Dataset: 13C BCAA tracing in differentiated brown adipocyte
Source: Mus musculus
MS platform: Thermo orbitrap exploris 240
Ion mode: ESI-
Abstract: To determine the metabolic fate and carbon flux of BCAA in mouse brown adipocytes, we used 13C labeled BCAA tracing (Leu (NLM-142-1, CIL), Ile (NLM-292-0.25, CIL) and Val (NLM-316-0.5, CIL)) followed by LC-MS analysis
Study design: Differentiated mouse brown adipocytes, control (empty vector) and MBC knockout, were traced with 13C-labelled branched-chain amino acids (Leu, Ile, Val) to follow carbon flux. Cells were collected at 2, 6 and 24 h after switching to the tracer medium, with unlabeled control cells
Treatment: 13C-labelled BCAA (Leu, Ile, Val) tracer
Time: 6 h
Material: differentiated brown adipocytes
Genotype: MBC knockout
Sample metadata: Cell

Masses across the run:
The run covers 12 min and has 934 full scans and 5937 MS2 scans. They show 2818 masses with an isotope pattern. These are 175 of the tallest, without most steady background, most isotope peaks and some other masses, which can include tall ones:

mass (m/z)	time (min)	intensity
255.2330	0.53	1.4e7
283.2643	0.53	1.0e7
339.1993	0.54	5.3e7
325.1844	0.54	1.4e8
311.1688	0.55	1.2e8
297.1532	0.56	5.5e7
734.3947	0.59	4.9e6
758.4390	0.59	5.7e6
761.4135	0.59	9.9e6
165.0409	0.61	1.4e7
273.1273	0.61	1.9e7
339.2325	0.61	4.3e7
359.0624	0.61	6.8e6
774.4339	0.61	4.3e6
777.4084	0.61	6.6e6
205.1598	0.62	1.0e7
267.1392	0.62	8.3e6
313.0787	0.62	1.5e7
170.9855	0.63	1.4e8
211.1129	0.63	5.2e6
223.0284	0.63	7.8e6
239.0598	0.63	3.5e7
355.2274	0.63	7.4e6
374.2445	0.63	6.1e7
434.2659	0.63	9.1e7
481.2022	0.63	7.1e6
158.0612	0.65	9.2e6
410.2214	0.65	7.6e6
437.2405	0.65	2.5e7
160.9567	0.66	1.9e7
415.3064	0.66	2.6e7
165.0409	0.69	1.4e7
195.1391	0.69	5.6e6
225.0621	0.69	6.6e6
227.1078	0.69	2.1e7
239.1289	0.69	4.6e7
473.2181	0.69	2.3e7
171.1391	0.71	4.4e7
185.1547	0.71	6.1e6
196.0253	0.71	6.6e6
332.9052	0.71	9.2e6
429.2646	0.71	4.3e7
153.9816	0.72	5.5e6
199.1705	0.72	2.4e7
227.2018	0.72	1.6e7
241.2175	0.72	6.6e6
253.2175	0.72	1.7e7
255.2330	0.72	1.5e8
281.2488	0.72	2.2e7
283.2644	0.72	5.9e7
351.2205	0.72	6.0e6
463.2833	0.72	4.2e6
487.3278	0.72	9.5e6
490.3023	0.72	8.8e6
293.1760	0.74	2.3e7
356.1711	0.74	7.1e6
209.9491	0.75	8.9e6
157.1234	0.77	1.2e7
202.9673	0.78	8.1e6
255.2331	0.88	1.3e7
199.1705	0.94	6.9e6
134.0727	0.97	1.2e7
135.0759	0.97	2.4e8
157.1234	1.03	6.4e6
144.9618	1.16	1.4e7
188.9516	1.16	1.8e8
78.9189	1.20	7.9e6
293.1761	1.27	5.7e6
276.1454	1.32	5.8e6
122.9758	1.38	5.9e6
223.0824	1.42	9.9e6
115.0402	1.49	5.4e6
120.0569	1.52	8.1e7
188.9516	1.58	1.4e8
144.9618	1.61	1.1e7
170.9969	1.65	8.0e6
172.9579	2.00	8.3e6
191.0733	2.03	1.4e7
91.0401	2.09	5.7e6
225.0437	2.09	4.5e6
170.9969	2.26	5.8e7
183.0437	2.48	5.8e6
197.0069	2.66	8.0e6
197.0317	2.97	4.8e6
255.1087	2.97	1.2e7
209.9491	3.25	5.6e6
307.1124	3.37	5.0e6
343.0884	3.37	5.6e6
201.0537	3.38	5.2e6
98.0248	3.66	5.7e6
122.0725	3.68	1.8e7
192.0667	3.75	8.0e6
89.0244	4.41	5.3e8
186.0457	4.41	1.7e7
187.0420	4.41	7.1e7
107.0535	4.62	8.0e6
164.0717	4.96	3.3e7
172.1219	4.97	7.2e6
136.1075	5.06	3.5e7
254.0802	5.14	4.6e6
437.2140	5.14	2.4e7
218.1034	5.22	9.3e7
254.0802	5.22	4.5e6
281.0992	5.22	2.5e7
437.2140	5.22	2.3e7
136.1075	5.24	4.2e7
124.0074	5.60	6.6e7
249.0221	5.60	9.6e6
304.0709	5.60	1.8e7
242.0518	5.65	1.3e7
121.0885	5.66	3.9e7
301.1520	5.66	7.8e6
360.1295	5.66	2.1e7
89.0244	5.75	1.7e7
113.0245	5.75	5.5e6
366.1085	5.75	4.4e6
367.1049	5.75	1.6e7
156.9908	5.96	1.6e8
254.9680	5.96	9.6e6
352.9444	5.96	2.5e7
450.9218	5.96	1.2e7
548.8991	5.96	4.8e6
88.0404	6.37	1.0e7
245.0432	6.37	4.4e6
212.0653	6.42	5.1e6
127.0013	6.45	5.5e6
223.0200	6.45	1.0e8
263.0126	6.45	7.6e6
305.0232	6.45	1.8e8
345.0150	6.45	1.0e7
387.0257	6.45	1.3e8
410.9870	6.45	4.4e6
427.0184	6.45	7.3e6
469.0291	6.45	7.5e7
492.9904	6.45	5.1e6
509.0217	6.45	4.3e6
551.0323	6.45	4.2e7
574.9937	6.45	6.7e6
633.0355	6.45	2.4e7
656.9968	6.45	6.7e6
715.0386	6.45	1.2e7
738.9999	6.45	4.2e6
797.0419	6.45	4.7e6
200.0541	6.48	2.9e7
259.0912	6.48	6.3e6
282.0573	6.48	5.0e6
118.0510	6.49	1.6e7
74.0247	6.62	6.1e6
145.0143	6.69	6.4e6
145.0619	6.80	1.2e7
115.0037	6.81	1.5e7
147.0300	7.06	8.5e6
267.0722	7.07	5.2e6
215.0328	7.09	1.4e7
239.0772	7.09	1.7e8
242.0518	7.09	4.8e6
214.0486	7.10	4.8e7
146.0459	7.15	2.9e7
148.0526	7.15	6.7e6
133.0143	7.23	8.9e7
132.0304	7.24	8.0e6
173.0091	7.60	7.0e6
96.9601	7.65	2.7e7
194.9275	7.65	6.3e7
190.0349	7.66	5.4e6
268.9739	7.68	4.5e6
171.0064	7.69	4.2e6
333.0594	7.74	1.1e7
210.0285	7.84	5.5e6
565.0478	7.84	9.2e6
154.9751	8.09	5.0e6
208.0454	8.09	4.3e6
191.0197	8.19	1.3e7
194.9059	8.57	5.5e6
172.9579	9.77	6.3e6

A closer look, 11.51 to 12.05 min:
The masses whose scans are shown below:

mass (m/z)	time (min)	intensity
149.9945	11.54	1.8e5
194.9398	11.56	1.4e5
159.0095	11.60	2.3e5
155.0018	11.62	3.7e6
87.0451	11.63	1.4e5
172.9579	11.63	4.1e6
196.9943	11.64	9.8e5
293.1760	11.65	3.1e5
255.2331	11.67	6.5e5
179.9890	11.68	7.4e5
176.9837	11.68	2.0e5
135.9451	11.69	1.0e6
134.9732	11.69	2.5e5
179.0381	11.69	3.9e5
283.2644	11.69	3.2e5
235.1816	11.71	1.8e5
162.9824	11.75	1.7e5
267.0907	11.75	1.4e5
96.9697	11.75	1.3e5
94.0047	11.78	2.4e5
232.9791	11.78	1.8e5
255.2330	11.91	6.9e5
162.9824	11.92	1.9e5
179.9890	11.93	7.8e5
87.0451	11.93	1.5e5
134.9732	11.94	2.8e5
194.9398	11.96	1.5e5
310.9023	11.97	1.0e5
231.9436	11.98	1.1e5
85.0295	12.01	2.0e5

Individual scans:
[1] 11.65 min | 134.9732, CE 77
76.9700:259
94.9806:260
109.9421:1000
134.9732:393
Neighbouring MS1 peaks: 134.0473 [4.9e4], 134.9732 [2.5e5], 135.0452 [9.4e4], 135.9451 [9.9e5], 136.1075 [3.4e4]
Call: Reads as inorganic or metal-containing ion. Confidence 0.80.

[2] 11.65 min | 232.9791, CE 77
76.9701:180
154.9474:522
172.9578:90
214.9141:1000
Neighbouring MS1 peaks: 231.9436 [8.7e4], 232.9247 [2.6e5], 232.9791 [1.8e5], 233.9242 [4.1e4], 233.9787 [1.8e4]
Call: Reads as inorganic or metal-containing ion. Confidence 0.80. The spectrum may be mixed.

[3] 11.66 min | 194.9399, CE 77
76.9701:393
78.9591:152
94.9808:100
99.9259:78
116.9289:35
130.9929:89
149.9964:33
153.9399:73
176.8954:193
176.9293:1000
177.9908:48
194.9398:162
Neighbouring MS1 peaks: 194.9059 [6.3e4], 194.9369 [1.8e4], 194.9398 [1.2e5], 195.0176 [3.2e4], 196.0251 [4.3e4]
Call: Reads as inorganic or metal-containing ion. Confidence 0.80. The spectrum may be mixed.

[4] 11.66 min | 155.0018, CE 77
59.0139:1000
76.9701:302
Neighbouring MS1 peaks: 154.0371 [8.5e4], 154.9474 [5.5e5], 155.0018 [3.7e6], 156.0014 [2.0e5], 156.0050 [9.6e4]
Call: Tentative composition C3H7O5S-. This spectrum alone may not be enough to confirm it. Confidence 0.84.
Structure candidates for C3H8O5S [M-H]-, most likely first:
  LLQ, O=S(=O)(O)CC(O)CO: 45%
  2,2-dihydroxypropane-1-sulfonic acid, CC(O)(O)CS(=O)(=O)O: 3%
  other: 52%
Peaks:
  76.9701: CHO2S- (C2H6O3 lost)
  59.0139: C2H3O2- (CH4O3S lost)

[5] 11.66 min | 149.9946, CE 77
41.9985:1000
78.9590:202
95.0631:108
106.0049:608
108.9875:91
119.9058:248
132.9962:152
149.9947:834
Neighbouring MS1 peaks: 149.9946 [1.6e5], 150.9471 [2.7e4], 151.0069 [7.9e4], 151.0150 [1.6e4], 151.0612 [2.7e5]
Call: Ion C5N3O3-, likely [M-H]- of C5HN3O3; structure open.

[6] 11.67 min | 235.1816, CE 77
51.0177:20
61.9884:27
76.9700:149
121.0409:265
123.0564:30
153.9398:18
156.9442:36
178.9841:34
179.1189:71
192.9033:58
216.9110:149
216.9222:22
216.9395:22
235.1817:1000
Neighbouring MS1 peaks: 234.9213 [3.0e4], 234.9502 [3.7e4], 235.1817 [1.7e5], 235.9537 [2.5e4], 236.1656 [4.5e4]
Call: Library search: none. No confident formula. Precursor loses C4H8 to 179.1189. Low-mass fragments fit 123.0564 C6H7N2O-.

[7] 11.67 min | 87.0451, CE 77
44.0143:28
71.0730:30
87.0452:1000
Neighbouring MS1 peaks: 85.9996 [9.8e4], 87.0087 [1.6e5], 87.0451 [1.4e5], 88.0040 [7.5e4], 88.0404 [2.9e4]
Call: Tentative composition C4H7O2-. A better scan would help confirm this. The spectrum may be mixed.

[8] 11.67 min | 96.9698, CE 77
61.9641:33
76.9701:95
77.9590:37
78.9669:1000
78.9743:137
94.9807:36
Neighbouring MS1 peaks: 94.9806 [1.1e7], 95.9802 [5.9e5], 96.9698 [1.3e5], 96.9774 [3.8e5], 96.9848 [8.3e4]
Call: Reads as inorganic or metal-containing ion. Confidence 0.80. The spectrum may be mixed.

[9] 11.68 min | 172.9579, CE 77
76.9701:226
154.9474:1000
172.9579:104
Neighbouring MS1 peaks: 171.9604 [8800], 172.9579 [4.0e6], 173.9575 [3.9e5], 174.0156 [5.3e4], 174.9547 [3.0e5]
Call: Reads as inorganic or metal-containing ion. Confidence 0.80.

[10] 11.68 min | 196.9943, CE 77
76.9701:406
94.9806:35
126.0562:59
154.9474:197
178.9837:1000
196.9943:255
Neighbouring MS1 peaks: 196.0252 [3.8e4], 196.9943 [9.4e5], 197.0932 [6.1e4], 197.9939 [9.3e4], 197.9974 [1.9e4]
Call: Reads as inorganic or metal-containing ion. Confidence 0.80.

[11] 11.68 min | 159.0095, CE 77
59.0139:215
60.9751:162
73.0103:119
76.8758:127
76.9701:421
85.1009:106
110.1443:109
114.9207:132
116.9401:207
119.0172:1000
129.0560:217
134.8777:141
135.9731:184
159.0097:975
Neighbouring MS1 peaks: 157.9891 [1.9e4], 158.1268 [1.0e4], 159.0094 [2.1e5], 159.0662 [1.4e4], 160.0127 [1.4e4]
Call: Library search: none. No confident formula.

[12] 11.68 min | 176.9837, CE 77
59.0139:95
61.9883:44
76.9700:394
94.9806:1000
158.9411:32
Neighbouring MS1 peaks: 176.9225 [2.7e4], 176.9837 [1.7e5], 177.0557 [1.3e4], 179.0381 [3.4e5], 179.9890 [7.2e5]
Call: Reads as inorganic or metal-containing ion. Confidence 0.80.

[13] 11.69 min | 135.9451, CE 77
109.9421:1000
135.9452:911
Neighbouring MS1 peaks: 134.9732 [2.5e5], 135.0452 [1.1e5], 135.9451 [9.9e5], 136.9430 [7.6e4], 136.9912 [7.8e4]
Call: Reads as inorganic or metal-containing ion. Confidence 0.80.

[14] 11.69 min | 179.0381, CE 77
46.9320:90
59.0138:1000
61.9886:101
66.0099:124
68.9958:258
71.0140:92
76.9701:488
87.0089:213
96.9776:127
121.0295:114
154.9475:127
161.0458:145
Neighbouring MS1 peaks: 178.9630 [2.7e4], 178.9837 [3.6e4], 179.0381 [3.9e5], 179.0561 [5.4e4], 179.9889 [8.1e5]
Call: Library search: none. Formula candidates: C6H11O4S- 0.36. Low-mass fragments fit 87.0089 C3H3O3-, 71.0140 C3H3O2-, 59.0138 C2H3O2-.

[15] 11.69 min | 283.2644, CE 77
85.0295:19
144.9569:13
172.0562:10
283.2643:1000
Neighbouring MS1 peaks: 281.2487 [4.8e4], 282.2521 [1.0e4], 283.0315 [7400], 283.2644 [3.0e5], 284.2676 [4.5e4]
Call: Tentative composition C18H35O2-.

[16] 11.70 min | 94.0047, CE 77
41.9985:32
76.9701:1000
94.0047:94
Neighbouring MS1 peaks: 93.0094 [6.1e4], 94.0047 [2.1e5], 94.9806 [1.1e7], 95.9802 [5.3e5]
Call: Reads as inorganic or metal-containing ion. Confidence 0.80.

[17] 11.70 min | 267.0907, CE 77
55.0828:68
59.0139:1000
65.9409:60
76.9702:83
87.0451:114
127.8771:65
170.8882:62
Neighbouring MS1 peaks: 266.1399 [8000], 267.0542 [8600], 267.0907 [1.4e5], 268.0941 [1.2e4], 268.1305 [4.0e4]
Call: Tentative composition C10H19O6S-. Confidence 0.81.
Peaks:
  87.0451: C4H7O2- (C6H12O4S lost)
  76.9702: CHO2S- (C9H18O4 lost)
  59.0139: C2H3O2-

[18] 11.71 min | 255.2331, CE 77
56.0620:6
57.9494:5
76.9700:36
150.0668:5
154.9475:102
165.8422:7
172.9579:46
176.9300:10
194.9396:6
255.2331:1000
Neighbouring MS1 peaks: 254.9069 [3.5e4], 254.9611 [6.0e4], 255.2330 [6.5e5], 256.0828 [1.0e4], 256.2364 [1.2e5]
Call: Ion formula C16H31O2-; adduct and structure open.

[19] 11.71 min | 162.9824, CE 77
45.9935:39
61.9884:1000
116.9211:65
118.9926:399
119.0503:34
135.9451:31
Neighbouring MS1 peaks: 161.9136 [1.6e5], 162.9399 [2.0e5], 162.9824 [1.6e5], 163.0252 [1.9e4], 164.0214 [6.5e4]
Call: Tentative composition C3F5O2-. This spectrum alone may not be enough to confirm it. Much of the strong signal is not assigned to this ion. The spectrum may be mixed.

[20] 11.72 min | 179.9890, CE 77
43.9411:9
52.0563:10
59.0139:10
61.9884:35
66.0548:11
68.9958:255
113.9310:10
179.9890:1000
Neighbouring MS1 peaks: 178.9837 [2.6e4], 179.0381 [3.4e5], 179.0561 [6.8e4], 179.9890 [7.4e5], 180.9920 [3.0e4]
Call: Tentative composition C3F6NO-. Confidence 0.79.
Peaks:
  179.9890: C3F6NO- precursor
  68.9958: CF3- (C2F3NO lost)

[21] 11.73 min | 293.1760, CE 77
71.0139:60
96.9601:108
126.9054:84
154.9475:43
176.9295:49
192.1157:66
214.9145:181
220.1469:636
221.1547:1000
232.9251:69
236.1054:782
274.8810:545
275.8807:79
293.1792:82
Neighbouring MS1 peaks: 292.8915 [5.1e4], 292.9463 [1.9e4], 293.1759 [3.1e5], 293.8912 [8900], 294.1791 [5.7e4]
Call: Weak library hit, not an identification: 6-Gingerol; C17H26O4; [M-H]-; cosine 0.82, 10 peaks. Formula candidates: C17H25O4- 0.88. Under C17H25O4-: assigned ions: 221.1547 C14H21O2-, 71.0139 C3H3O2-.

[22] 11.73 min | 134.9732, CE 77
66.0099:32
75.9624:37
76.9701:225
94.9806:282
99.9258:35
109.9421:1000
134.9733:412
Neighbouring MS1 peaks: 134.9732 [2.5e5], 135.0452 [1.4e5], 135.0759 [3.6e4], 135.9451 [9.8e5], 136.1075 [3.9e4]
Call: Reads as inorganic or metal-containing ion. Confidence 0.80.

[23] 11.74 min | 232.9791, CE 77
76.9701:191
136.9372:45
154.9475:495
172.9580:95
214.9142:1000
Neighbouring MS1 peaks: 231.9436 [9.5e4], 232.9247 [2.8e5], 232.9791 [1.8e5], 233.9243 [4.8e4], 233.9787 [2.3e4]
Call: Reads as inorganic or metal-containing ion. Confidence 0.80. The spectrum may be mixed.

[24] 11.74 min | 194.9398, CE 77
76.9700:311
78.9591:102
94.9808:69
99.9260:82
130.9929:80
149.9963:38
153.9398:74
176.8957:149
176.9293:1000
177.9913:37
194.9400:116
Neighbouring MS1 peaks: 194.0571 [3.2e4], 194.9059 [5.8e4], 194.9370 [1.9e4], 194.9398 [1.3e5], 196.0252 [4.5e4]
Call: Reads as inorganic or metal-containing ion. Confidence 0.80. The spectrum may be mixed.

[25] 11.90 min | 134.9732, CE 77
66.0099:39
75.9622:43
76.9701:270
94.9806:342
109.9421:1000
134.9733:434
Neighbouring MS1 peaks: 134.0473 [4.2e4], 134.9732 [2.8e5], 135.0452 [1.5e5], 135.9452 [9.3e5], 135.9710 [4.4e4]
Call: Reads as inorganic or metal-containing ion. Confidence 0.80.

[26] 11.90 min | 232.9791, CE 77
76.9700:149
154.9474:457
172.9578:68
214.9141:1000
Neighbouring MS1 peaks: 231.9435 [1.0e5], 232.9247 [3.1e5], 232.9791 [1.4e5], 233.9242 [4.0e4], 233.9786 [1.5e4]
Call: Reads as inorganic or metal-containing ion. Confidence 0.80. The spectrum may be mixed.

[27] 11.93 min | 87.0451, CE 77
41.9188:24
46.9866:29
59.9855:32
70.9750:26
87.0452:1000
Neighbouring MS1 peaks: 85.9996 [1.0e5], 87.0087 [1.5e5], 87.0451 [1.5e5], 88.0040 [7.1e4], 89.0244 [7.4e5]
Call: Tentative composition C4H7O2-. The spectrum may be mixed.

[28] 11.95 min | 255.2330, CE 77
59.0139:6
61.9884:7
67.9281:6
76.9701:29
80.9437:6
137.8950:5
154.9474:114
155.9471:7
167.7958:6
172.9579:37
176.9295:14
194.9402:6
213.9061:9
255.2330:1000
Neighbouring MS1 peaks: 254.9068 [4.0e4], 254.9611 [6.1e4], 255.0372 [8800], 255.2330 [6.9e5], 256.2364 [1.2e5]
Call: Ion formula C16H31O2-; adduct and structure open.

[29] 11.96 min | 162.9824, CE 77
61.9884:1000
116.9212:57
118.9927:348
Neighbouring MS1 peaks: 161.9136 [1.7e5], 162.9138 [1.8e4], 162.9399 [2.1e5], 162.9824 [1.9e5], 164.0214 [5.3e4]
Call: Tentative composition C3F5O2-. A better scan would help confirm this. Much of the strong signal is not assigned to this ion. The spectrum may be mixed.

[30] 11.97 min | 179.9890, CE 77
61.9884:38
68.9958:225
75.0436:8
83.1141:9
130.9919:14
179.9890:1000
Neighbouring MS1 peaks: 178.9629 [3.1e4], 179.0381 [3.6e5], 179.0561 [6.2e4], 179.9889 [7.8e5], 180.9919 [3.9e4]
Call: Tentative composition C3F6NO-. Confidence 0.70.
Peaks:
  179.9890: C3F6NO- precursor
  130.9919: C3F5- (FNO lost)
  68.9958: CF3- (C2F3NO lost)

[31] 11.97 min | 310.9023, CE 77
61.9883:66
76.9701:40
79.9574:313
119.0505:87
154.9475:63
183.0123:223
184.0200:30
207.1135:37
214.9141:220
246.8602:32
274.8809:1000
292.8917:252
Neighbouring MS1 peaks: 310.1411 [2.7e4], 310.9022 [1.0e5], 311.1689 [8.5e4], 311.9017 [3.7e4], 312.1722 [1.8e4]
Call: Reads as inorganic or metal-containing ion. Confidence 0.80.

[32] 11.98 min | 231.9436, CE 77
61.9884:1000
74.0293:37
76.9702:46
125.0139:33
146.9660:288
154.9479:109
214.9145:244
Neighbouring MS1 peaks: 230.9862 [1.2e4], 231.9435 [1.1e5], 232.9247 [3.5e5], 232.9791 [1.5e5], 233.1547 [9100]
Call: Reads as salt cluster ion (N3O9Na2-). Confidence 0.97.

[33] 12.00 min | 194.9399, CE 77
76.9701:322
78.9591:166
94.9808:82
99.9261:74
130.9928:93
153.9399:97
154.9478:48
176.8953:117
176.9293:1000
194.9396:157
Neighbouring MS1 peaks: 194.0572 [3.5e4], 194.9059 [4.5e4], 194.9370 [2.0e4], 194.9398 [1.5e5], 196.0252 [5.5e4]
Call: Reads as inorganic or metal-containing ion. Confidence 0.80.

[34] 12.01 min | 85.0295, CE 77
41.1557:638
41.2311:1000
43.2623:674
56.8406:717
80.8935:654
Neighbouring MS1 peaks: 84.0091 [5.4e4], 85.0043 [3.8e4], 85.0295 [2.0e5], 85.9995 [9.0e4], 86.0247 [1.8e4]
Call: Ion formula C4H5O2-; adduct and structure open. A better scan would help confirm this. Much of the strong signal is not assigned to this ion.

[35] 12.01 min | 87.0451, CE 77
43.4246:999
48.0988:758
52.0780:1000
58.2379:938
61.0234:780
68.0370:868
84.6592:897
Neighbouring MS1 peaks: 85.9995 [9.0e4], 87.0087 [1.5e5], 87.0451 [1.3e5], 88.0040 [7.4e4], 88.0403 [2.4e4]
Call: Tentative composition C4H7O2-. Much of the strong signal is not assigned to this ion. The spectrum may be mixed.

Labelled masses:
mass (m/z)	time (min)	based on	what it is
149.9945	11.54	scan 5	probably C5HN3O3 [M-H]-
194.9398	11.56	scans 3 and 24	probably an inorganic or metal-containing ion
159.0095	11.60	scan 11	unlabelled
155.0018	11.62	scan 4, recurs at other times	tentatively C3H7O5S- (perhaps background, or a peak's tail)
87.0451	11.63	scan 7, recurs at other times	tentatively C4H7O2- (the spectrum may be mixed) (perhaps background, or a peak's tail)
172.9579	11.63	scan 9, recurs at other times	probably an inorganic or metal-containing ion (perhaps background, or a peak's tail)
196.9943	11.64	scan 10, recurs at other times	probably an inorganic or metal-containing ion (perhaps background, or a peak's tail)
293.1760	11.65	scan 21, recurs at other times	unlabelled (perhaps background, or a peak's tail)
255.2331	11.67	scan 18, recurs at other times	probably C16H31O2- (perhaps background, or a peak's tail)
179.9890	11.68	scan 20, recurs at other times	tentatively C3F6NO- (perhaps background, or a peak's tail)
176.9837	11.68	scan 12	probably an inorganic or metal-containing ion
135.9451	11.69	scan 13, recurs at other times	probably an inorganic or metal-containing ion (perhaps background, or a peak's tail)
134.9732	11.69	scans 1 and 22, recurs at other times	probably an inorganic or metal-containing ion (perhaps background, or a peak's tail)
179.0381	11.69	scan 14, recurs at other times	unlabelled (perhaps background, or a peak's tail)
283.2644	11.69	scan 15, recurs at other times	tentatively C18H35O2- (perhaps background, or a peak's tail)
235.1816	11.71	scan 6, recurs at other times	unlabelled (perhaps background, or a peak's tail)
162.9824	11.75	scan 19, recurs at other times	tentatively C3F5O2- (the spectrum may be mixed) (perhaps background, or a peak's tail)
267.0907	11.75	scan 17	tentatively C10H19O6S-
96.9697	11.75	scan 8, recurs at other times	probably an inorganic or metal-containing ion (perhaps background, or a peak's tail)
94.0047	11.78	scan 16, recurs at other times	probably an inorganic or metal-containing ion (perhaps background, or a peak's tail)
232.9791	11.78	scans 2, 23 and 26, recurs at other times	probably an inorganic or metal-containing ion (perhaps background, or a peak's tail)
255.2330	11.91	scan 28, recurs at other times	probably C16H31O2- (perhaps background, or a peak's tail)
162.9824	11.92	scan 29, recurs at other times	tentatively C3F5O2- (the spectrum may be mixed) (perhaps background, or a peak's tail)
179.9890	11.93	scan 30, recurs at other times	tentatively C3F6NO- (perhaps background, or a peak's tail)
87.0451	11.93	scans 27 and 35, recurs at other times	tentatively C4H7O2- (the spectrum may be mixed) (perhaps background, or a peak's tail)
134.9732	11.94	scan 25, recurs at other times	probably an inorganic or metal-containing ion (perhaps background, or a peak's tail)
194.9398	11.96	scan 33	probably an inorganic or metal-containing ion
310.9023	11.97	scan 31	probably an inorganic or metal-containing ion
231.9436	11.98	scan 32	probably a salt cluster ion
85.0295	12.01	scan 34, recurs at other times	probably C4H5O2- (the spectrum may be mixed) (perhaps background, or a peak's tail)